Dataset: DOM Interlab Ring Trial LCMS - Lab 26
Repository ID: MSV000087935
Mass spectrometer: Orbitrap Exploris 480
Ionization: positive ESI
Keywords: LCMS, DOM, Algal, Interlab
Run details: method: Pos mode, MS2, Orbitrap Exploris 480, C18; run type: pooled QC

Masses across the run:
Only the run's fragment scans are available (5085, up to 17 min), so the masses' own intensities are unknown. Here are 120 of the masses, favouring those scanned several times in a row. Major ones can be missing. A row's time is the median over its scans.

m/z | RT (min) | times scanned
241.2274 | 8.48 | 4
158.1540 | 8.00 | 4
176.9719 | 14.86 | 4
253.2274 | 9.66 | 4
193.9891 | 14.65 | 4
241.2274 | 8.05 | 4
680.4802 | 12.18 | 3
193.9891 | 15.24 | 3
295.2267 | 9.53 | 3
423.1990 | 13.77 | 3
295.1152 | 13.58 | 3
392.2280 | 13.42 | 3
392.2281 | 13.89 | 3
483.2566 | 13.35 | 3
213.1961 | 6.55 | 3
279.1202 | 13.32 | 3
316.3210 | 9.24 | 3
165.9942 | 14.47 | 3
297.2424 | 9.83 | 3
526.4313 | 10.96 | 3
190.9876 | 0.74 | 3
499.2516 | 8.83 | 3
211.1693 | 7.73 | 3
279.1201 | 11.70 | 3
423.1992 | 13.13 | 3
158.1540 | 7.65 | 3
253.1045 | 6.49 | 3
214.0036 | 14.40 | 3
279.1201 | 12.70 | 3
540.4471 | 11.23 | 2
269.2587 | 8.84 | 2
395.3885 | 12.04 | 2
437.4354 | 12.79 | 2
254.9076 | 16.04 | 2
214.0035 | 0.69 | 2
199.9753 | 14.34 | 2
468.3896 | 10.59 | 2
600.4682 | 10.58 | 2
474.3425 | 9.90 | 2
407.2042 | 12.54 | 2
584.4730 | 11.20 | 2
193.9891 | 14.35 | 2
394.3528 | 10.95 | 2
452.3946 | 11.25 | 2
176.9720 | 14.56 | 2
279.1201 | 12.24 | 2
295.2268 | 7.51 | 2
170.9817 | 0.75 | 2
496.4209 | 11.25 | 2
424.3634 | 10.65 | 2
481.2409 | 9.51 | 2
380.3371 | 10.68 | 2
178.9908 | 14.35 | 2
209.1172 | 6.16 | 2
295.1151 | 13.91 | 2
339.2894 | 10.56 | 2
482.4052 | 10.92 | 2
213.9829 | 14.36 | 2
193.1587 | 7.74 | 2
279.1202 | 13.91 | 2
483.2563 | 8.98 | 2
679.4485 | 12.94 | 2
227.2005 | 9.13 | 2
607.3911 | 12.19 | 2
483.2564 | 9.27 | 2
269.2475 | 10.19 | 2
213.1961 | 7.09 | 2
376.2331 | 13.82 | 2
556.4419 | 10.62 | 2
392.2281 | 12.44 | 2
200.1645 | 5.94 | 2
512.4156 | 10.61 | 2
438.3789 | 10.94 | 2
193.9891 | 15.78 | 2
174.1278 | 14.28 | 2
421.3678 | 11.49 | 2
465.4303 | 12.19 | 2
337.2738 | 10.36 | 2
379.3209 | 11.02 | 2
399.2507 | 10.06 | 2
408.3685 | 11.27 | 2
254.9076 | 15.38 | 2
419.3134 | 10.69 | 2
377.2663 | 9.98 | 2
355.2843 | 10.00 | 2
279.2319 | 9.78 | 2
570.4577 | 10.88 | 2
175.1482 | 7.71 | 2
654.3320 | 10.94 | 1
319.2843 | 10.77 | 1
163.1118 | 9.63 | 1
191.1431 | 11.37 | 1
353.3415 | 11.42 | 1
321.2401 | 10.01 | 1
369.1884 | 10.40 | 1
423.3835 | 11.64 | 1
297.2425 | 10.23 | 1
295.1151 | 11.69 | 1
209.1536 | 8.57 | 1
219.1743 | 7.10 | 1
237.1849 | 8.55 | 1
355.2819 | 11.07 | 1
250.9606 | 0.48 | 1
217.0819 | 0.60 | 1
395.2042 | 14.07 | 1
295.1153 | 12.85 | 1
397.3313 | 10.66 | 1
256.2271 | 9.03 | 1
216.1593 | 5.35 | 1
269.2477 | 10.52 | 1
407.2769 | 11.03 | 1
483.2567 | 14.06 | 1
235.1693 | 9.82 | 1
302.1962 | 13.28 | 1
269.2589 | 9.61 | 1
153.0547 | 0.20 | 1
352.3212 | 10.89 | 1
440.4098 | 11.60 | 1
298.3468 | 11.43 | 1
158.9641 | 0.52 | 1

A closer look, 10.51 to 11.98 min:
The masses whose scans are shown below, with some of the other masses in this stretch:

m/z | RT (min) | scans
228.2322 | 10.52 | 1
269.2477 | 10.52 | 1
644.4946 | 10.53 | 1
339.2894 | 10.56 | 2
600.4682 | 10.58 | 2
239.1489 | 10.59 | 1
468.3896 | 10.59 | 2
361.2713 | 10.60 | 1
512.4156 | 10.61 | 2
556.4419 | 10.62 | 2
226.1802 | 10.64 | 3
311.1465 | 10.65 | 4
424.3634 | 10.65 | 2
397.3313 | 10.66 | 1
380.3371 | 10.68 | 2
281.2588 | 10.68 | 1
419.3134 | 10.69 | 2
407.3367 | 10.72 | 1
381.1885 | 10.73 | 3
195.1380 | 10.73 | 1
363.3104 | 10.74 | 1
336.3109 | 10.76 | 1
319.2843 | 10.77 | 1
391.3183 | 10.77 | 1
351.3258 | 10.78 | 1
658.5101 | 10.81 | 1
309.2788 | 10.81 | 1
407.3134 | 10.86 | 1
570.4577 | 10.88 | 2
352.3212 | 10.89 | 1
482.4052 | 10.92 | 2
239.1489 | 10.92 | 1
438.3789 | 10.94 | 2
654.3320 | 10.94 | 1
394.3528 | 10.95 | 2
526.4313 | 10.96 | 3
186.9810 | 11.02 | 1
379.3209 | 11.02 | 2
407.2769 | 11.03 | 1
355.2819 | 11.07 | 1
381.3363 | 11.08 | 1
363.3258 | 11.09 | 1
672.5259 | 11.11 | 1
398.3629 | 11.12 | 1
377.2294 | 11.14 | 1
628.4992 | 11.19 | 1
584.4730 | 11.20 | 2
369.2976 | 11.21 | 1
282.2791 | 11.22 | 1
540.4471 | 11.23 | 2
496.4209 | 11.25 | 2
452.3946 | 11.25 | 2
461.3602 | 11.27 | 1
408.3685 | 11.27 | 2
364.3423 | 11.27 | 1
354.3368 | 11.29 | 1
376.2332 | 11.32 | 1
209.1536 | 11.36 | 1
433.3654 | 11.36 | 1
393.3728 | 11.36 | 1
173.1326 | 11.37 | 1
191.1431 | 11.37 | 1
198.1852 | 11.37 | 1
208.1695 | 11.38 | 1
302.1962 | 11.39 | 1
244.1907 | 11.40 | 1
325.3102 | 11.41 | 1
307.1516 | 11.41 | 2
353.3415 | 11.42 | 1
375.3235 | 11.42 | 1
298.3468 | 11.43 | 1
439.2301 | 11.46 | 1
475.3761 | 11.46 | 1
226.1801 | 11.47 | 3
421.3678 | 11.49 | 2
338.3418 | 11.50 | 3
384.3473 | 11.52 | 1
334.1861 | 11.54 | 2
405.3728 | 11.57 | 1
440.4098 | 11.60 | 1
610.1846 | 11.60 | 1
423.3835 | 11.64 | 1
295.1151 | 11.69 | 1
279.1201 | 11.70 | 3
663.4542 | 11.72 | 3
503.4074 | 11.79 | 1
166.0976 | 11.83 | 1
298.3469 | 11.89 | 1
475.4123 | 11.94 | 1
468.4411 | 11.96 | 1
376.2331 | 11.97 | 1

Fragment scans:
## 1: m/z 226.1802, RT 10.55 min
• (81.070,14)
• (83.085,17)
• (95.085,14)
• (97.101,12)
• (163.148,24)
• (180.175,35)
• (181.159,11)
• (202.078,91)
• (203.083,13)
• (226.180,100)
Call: Ion formula C13H24NO2+; adduct and structure open. Confidence 0.99.
Annotated peaks: 81.070 C6H9+; 83.085 C6H11+; 95.085 C7H11+; 97.101 C7H13+; 163.148 C12H19+; 180.175 C12H22N+; 181.159 C12H21O+; 226.180 precursor

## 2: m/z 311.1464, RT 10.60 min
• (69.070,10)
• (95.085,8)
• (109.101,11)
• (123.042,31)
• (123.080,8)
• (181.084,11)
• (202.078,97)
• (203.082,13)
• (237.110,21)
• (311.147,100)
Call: Best ion formula, uncertain: C14H24NaO6+.

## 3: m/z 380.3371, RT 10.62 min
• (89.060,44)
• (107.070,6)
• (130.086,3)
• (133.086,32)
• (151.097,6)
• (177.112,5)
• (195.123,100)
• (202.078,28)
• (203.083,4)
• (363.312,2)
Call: [M+NH4]+ of C20H42O5; a weak lead is 3,6,9,12-Tetraoxatetracosan-1-ol, CCCCCCCCCCCCOCCOCCOCCOCCO or something close to it. Confidence 0.68. Likely class: Organooxygen compounds.
Annotated peaks: 107.070 C4H11O3+; 151.097 C6H15O4+; 195.123 C8H19O5+

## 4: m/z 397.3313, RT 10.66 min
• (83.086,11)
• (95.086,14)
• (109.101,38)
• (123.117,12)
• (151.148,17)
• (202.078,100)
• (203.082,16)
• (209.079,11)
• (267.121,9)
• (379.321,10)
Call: Ion C24H45O4+, likely [M+H]+ of C24H44O4; structure open.

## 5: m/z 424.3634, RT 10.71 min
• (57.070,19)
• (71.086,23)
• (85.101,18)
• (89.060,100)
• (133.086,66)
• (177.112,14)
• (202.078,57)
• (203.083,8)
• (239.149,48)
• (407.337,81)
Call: [M+NH4]+ of C22H46O6; probably Laureth-5, CCCCCCCCCCCCOCCOCCOCCOCCOCCO or a near isomer. Confidence 0.73. Likely class: Organooxygen compounds.
Annotated peaks: 57.070 C4H9+; 71.086 C5H11+; 85.101 C6H13+; 239.149 C10H23O6+; 407.337 C22H47O6+

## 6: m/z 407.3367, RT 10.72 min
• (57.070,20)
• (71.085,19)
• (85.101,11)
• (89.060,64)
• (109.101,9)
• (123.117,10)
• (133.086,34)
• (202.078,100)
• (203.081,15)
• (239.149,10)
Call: Comes out with scan 5, and together they fit one molecule, C22H46O6, as [M+NH4]+ there and [M+H]+ here. That would make the ion C22H47O6+.
Annotated peaks: 57.070 C4H9+; 71.085 C5H11+; 85.101 C6H13+; 109.101 C8H13+; 123.117 C9H15+; 239.149 C10H23O6+
Candidates for C22H46O6 [M+H]+, with the chance of each: Laureth-5, CCCCCCCCCCCCOCCOCCOCCOCCOCCO, p=0.17; something else, p=0.83

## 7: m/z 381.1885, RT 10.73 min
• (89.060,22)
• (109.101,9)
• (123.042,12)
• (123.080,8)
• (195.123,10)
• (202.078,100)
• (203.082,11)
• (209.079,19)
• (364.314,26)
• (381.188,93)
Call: Best ion formula, uncertain: C18H30NaO7+.

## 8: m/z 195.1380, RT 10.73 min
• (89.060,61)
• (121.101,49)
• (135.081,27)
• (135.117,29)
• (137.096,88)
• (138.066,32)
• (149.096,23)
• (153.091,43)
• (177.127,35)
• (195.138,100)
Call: Ion formula C12H19O2+; adduct and structure open. Confidence 1.00.
Annotated peaks: 121.101 C9H13+; 135.081 C9H11O+; 135.117 C10H15+; 137.096 C9H13O+; 149.096 C10H13O+; 153.091 C9H13O2+; 177.127 C12H17O+; 195.138 precursor

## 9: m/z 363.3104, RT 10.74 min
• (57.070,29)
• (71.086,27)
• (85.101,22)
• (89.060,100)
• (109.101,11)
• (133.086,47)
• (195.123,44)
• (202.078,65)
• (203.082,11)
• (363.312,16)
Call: Comes out with scan 3, and the two masses fit one molecule, C20H42O5, as [M+NH4]+ there and [M+H]+ here. [M+H]+ of C20H42O5; a weak lead is 3,6,9,12-Tetraoxatetracosan-1-ol, CCCCCCCCCCCCOCCOCCOCCOCCO or something close to it. Confidence 0.62. Likely class: Organooxygen compounds.
Annotated peaks: 57.070 C4H9+; 71.086 C5H11+; 85.101 C6H13+; 109.101 C8H13+; 195.123 C8H19O5+; 363.312 precursor

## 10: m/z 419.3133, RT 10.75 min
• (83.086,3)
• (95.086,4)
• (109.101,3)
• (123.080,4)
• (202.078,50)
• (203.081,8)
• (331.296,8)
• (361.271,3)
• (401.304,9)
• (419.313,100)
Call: Elutes with scan 4, and the two masses fit one molecule, C24H44O4, as [M+H]+ there and [M+Na]+ here. The ion is then C24H44NaO4+.

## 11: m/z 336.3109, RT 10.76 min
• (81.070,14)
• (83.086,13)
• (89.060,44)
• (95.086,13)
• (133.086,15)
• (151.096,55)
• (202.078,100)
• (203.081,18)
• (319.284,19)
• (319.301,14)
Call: Ion formula C18H42NO4+; adduct and structure open. Confidence 0.98. Likely class: Organooxygen compounds.
Annotated peaks: 81.070 C6H9+; 83.086 C6H11+; 95.086 C7H11+; 151.096 C6H15O4+; 319.284 C18H39O4+

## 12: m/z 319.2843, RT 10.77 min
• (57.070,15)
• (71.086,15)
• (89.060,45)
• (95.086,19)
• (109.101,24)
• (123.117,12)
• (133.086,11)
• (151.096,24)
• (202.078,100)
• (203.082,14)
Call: Ion formula C18H39O4+; adduct and structure open. Confidence 0.99. Likely class: Organooxygen compounds.
Annotated peaks: 57.070 C4H9+; 71.086 C5H11+; 95.086 C7H11+; 109.101 C8H13+; 123.117 C9H15+; 151.096 C6H15O4+

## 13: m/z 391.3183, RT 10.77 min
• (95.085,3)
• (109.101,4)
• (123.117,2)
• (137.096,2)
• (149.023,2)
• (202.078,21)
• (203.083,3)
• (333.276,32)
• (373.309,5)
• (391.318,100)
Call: Small ions: 137.096 C9H13O+, 123.117 C9H15+, 109.101 C8H13+, 95.085 C7H11+. Ranked ion formulas (unconfirmed): C23H44NaO3+ 0.28. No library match.

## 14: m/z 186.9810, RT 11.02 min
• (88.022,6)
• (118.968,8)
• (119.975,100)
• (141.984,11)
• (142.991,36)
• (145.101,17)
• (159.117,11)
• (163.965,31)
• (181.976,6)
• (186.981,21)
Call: Reads as inorganic or metal-containing ion. Confidence 0.80.

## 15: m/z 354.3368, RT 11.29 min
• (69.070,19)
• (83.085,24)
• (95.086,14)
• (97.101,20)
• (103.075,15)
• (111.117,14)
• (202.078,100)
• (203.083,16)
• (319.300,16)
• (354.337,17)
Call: Best ion formula, uncertain: C22H44NO2+. Confidence 0.81.
Annotated peaks: 69.070 C5H9+; 83.085 C6H11+; 95.086 C7H11+; 97.101 C7H13+; 103.075 C5H11O2+; 111.117 C8H15+; 319.300 C22H39O+; 354.337 precursor

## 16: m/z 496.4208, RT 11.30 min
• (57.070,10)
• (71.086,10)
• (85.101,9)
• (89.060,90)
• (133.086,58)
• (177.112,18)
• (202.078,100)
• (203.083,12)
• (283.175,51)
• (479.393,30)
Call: Ion C26H58NO7+, likely [M+NH4]+ of C26H54O7; structure open. Confidence 0.91.
Annotated peaks: 57.070 C4H9+; 71.086 C5H11+; 85.101 C6H13+; 283.175 C12H27O7+; 479.393 C26H55O7+
Candidates for C26H54O7 [M+NH4]+, with the chance of each: 3,6,9,12,15,18-Hexaoxadotriacontan-1-ol, CCCCCCCCCCCCCCOCCOCCOCCOCCOCCOCCO, p=0.48; something else, p=0.52

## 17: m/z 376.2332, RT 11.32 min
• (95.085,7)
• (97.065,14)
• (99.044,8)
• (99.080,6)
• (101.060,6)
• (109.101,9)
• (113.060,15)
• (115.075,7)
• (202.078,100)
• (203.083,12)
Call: Best ion formula, uncertain: C18H34NO7+. This ion alone may not settle the call.

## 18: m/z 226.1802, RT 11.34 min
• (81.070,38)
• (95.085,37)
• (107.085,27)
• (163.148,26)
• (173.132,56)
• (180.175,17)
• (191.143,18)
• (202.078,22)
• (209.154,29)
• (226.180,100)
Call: Ion formula C13H24NO2+; adduct and structure open. Confidence 0.98.
Annotated peaks: 81.070 C6H9+; 95.085 C7H11+; 107.085 C8H11+; 163.148 C12H19+; 173.132 C13H17+; 180.175 C12H22N+; 191.143 C13H19O+; 209.154 C13H21O2+; 226.180 precursor

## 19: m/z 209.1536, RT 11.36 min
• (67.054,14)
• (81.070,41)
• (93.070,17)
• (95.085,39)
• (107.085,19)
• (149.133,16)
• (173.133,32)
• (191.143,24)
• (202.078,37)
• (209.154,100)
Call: Ion formula C13H21O2+; adduct and structure open. Confidence 1.00.
Annotated peaks: 67.054 C5H7+; 81.070 C6H9+; 93.070 C7H9+; 95.085 C7H11+; 107.085 C8H11+; 149.133 C11H17+; 173.133 C13H17+; 191.143 C13H19O+; 209.154 precursor

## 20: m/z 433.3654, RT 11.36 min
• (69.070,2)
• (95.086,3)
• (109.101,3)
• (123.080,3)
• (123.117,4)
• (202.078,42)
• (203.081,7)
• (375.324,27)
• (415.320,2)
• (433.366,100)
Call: Small ions: 123.117 C9H15+, 109.101 C8H13+, 95.086 C7H11+. Formula: undetermined. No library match.

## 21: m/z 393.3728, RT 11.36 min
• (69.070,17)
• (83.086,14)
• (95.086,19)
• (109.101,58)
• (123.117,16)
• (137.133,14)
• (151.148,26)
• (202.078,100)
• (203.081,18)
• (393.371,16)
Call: Small ions: 151.148 C11H19+, 137.133 C10H17+, 123.117 C9H15+, 109.101 C8H13+, 95.086 C7H11+, 83.086 C6H11+, 69.070 C5H9+. Formula: undetermined. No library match.

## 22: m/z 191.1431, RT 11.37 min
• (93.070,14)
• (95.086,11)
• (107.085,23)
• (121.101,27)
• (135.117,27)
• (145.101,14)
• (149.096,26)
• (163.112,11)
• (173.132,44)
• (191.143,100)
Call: Ion formula C13H19O+; adduct and structure open. Confidence 1.00.
Annotated peaks: 93.070 C7H9+; 95.086 C7H11+; 107.085 C8H11+; 121.101 C9H13+; 135.117 C10H15+; 145.101 C11H13+; 149.096 C10H13O+; 163.112 C11H15O+; 173.132 C13H17+; 191.143 precursor

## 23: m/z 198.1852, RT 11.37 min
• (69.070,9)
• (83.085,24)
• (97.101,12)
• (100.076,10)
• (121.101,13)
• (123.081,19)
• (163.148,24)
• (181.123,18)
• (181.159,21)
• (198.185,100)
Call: Ion formula C12H24NO+; adduct and structure open. Confidence 0.99.
Annotated peaks: 69.070 C5H9+; 83.085 C6H11+; 97.101 C7H13+; 100.076 C5H10NO+; 121.101 C9H13+; 163.148 C12H19+; 181.159 C12H21O+; 198.185 precursor

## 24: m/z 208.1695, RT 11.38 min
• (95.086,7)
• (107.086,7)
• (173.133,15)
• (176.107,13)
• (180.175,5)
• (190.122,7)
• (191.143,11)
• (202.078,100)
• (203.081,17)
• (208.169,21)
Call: Best ion formula, uncertain: C13H22NO+. Some main peaks are unassigned, so the spectrum may be mixed.

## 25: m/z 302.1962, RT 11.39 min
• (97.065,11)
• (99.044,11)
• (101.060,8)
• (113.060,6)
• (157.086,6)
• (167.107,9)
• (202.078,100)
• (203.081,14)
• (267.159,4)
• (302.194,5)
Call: Best ion formula, uncertain: C15H28NO5+. Some main peaks are unassigned, so the spectrum may be mixed.

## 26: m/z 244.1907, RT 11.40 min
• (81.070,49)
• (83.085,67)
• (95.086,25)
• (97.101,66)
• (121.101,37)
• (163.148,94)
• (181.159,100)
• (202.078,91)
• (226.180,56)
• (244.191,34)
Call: Ion formula C13H26NO3+; adduct and structure open. Confidence 1.00.
Annotated peaks: 81.070 C6H9+; 83.085 C6H11+; 95.086 C7H11+; 97.101 C7H13+; 121.101 C9H13+; 163.148 C12H19+; 181.159 C12H21O+; 226.180 C13H24NO2+; 244.191 precursor

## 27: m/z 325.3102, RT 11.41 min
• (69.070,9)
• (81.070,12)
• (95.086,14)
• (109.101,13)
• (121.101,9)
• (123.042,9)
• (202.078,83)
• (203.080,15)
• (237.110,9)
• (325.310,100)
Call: Best ion formula, uncertain: C21H41O2+. This spectrum alone may not be enough to confirm it.

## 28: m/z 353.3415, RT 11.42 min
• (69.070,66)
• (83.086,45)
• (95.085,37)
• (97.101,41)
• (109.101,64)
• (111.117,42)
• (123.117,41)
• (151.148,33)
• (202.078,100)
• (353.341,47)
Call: Ion C23H45O2+, likely [M+H]+ of C23H44O2; structure open. Confidence 0.92.
Annotated peaks: 69.070 C5H9+; 83.086 C6H11+; 95.085 C7H11+; 97.101 C7H13+; 109.101 C8H13+; 111.117 C8H15+; 123.117 C9H15+; 151.148 C11H19+; 353.341 precursor

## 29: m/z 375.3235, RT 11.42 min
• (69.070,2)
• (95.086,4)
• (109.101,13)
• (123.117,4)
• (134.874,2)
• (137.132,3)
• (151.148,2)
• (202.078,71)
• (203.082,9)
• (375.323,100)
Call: Elutes with scan 28, and the two masses fit one molecule, C23H44O2, as [M+H]+ there and [M+Na]+ here. So this ion is probably C23H44NaO2+.

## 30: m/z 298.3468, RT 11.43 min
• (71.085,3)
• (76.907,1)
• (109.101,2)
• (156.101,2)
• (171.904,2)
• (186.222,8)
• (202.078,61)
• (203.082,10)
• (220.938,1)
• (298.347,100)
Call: Best ion formula, uncertain: C20H44N+.

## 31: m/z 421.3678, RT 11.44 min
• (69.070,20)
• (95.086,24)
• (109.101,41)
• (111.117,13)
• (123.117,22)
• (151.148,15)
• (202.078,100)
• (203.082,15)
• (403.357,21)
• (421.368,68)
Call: Ion formula C27H49O3+; adduct and structure open. Confidence 0.97.
Annotated peaks: 69.070 C5H9+; 95.086 C7H11+; 109.101 C8H13+; 111.117 C8H15+; 123.117 C9H15+; 151.148 C11H19+; 403.357 C27H47O2+; 421.368 precursor

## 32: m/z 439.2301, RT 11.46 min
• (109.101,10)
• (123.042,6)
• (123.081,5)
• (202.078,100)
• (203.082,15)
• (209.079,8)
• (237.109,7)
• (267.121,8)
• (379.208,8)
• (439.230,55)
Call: Best ion formula, uncertain: C21H36NaO8+. Confidence 0.75.
Annotated peaks: 109.101 C8H13+; 123.042 C5H8NaO2+; 209.079 C9H14NaO4+; 237.109 C11H18NaO4+; 267.121 C12H20NaO5+; 439.230 precursor

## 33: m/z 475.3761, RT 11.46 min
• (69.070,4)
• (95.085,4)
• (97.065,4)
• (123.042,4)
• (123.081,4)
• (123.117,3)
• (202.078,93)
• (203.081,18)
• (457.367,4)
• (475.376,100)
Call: Ranked ion formulas (unconfirmed): C28H52NaO4+ 0.12. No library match.

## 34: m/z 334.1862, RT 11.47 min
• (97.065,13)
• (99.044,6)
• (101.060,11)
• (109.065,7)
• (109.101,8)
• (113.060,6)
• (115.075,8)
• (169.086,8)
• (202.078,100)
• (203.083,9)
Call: Best ion formula, uncertain: C15H28NO7+. This ion alone may not settle the call. Some main peaks are unassigned, so the spectrum may be mixed.

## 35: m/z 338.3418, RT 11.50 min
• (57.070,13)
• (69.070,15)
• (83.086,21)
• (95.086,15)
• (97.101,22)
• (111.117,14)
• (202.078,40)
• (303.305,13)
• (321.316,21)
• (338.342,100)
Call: Ion formula C22H44NO+; adduct and structure open. Confidence 0.99.
Annotated peaks: 57.070 C4H9+; 69.070 C5H9+; 83.086 C6H11+; 95.086 C7H11+; 97.101 C7H13+; 111.117 C8H15+; 303.305 C22H39+; 321.316 C22H41O+; 338.342 precursor

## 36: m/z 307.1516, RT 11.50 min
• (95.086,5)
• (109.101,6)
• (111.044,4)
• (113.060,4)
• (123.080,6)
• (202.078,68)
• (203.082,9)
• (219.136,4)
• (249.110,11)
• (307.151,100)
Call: Best ion formula, uncertain: C15H24NaO5+.

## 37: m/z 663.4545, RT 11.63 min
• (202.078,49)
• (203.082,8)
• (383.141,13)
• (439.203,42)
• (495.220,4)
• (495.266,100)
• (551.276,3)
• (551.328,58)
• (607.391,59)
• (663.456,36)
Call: Level 3: C42H63O4P | [M+H]+ | Tris(2,4-di-tert-butylphenyl)phosphate or isomer | CC(C)(C)c1ccc(OP(=O)(Oc2ccc(C(C)(C)C)cc2C(C)(C)C)Oc2ccc(C(C)(C)C)cc2C(C)(C)C)c(C(C)(C)C)c1. Compound class: Organic phosphoric acids and derivatives.
Annotated peaks: 383.141 C22H24O4P+; 439.203 C26H32O4P+; 495.266 C30H40O4P+; 551.328 C34H48O4P+; 607.391 C38H56O4P+; 663.456 precursor

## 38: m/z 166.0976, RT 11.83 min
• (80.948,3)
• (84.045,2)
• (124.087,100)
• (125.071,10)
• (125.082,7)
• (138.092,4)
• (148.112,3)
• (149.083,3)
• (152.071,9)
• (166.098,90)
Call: Ion C8H12N3O+, likely [M+H]+ of C8H11N3O; structure open. Confidence 0.99. Likely class: Organonitrogen compounds.
Annotated peaks: 124.087 C6H10N3+; 125.071 C6H9N2O+; 166.098 precursor
Candidates for C8H11N3O [M+H]+, with the chance of each: N-(2,5-dimethylpyrimidin-4-yl)acetamide, CC(=O)Nc1nc(C)ncc1C (in silico), p=0.08; N-(2,6-dimethylpyrimidin-4-yl)acetamide, CC(=O)Nc1cc(C)nc(C)n1 (in silico), p=0.06; N-(4,6-dimethylpyrimidin-2-yl)acetamide, CC(=O)Nc1nc(C)cc(C)n1, p=0.06; something else, p=0.80

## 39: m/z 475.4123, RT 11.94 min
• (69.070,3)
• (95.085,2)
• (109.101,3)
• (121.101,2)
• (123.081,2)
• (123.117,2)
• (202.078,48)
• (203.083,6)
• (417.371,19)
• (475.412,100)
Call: Small ions: 109.101 C8H13+, 69.070 C5H9+. Ranked ion formulas (unconfirmed): C29H56NaO3+ 0.14. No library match.

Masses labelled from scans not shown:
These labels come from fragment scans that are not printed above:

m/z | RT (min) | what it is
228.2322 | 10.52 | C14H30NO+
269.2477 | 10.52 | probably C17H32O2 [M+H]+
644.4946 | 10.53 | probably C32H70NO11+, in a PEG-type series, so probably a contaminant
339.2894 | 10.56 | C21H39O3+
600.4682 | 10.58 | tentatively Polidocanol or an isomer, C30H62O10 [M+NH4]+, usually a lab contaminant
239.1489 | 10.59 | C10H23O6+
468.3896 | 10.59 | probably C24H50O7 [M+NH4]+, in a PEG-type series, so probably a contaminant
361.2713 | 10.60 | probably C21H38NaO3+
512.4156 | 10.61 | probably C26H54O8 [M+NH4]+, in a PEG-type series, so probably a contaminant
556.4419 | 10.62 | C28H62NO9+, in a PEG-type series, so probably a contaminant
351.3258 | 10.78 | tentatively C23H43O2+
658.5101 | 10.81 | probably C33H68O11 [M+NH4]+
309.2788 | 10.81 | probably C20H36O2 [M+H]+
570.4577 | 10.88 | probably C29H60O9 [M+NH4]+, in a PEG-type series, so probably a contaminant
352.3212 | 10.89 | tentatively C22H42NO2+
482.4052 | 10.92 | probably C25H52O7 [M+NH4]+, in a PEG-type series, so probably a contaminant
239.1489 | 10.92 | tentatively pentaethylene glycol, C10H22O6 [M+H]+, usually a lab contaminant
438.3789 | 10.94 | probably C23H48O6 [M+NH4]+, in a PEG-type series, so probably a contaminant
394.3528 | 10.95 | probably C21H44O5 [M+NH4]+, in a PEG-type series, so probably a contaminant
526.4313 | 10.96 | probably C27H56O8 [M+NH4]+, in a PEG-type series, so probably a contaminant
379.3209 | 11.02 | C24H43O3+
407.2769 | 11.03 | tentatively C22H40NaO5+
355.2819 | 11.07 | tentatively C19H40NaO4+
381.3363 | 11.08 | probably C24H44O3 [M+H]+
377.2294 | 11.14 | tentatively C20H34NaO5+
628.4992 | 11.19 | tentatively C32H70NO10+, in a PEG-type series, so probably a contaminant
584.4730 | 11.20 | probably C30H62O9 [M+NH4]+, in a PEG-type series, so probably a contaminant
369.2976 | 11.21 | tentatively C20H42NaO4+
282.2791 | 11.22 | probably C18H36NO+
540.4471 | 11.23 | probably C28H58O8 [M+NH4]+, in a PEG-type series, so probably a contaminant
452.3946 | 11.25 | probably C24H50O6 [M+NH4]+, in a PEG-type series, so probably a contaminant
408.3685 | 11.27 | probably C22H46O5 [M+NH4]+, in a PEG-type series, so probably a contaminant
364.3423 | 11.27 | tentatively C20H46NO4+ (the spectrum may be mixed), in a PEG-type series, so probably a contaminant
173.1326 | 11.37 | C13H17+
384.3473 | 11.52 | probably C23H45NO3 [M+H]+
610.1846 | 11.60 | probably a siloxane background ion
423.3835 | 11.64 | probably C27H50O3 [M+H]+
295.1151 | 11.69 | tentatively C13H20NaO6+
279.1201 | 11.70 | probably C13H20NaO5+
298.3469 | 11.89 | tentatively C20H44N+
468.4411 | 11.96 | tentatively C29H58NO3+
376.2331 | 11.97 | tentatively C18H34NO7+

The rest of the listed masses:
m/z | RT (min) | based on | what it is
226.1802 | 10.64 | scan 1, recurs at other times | C13H24NO2+ (perhaps background, or a peak's tail)
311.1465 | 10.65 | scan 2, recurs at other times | tentatively C14H24NaO6+ (perhaps background, or a peak's tail)
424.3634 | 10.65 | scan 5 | likely Laureth-5 or an isomer, C22H46O6 [M+NH4]+, usually a lab contaminant
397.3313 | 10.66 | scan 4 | probably C24H44O4 [M+H]+
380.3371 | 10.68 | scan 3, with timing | probably [M+NH4]+ of the molecule that gives 363.3104 (tentatively 3,6,9,12-Tetraoxatetracosan-1-ol or an isomer), usually a lab contaminant
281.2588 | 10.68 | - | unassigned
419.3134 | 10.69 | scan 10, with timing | probably [M+Na]+ of the molecule that gives 397.3313 (C24H44O4)
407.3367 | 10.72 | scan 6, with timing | probably [M+H]+ of the molecule that gives 424.3634 (likely Laureth-5 or an isomer), usually a lab contaminant
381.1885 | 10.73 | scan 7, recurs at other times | tentatively C18H30NaO7+ (perhaps background, or a peak's tail)
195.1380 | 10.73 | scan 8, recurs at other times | C12H19O2+ (perhaps background, or a peak's tail)
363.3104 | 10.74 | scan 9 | tentatively 3,6,9,12-Tetraoxatetracosan-1-ol or an isomer, C20H42O5 [M+H]+, usually a lab contaminant
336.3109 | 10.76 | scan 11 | C18H42NO4+, in a PEG-type series, so probably a contaminant
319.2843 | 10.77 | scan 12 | C18H39O4+
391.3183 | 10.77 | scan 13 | unassigned
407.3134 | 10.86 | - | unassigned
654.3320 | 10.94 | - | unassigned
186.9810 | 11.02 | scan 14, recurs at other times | probably an inorganic or metal-containing ion (perhaps background, or a peak's tail)
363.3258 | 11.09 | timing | probably [M+H-H2O]+ of the molecule that gives 381.3363 (C24H44O3)
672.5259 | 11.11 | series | likely a PEG-type polymer or detergent, in a series 44.026 Da apart in neutral mass
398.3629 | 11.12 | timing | probably [M+NH4]+ of the molecule that gives 381.3363 (C24H44O3)
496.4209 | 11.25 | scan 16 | probably C26H54O7 [M+NH4]+, in a PEG-type series, so probably a contaminant
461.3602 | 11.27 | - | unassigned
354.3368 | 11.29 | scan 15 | tentatively C22H44NO2+
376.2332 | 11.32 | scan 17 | tentatively C18H34NO7+
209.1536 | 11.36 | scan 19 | C13H21O2+
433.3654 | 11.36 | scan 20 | unassigned
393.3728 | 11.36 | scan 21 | unassigned
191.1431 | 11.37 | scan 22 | C13H19O+
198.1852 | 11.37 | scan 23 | C12H24NO+
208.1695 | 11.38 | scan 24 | tentatively C13H22NO+ (the spectrum may be mixed)
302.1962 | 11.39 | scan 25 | tentatively C15H28NO5+ (the spectrum may be mixed)
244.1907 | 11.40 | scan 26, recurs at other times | C13H26NO3+ (perhaps background, or a peak's tail)
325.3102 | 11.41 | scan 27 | tentatively C21H41O2+
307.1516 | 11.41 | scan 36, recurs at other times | tentatively C15H24NaO5+ (perhaps background, or a peak's tail)
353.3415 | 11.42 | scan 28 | probably C23H44O2 [M+H]+
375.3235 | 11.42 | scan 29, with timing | probably [M+Na]+ of the molecule that gives 353.3415 (C23H44O2)
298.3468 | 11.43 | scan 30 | tentatively C20H44N+
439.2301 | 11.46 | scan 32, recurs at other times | tentatively C21H36NaO8+ (perhaps background, or a peak's tail)
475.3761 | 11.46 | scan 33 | unassigned
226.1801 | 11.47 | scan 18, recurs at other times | C13H24NO2+ (perhaps background, or a peak's tail)
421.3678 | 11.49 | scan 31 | C27H49O3+
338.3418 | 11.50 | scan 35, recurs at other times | C22H44NO+ (perhaps background, or a peak's tail)
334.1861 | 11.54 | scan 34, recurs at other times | tentatively C15H28NO7+ (the spectrum may be mixed) (perhaps background, or a peak's tail)
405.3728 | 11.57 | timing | probably [M+H-H2O]+ of the molecule that gives 423.3835 (C27H50O3)
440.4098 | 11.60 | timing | probably [M+NH4]+ of the molecule that gives 423.3835 (C27H50O3)
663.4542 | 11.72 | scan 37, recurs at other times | tentatively Tris(2,4-di-tert-butylphenyl)phosphate or an isomer, C42H63O4P [M+H]+, usually a lab contaminant (perhaps background, or a peak's tail)
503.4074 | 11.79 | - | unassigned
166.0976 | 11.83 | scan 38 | probably C8H11N3O [M+H]+
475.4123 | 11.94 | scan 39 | unassigned

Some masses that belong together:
- At 10.65 min, 2 masses probably come from one molecule, likely Laureth-5 or an isomer (C22H46O6), usually a lab contaminant: 424.3634 [M+NH4]+ and 407.3367 [M+H]+.
- At 10.66 min, 2 masses probably come from one molecule, C24H44O4: 397.3313 [M+H]+ and 419.3134 [M+Na]+.
- At 10.74 min, 2 masses probably come from one molecule, tentatively 3,6,9,12-Tetraoxatetracosan-1-ol or an isomer (C20H42O5), usually a lab contaminant: 363.3104 [M+H]+ and 380.3371 [M+NH4]+.
- At 11.08 min, 3 masses probably come from one molecule, C24H44O3: 381.3363 [M+H]+, 398.3629 [M+NH4]+ and 363.3258 [M+H-H2O]+.
- At 11.42 min, 2 masses probably come from one molecule, C23H44O2: 353.3415 [M+H]+ and 375.3235 [M+Na]+.
- At 11.64 min, 3 masses probably come from one molecule, C27H50O3: 423.3835 [M+H]+, 440.4098 [M+NH4]+ and 405.3728 [M+H-H2O]+.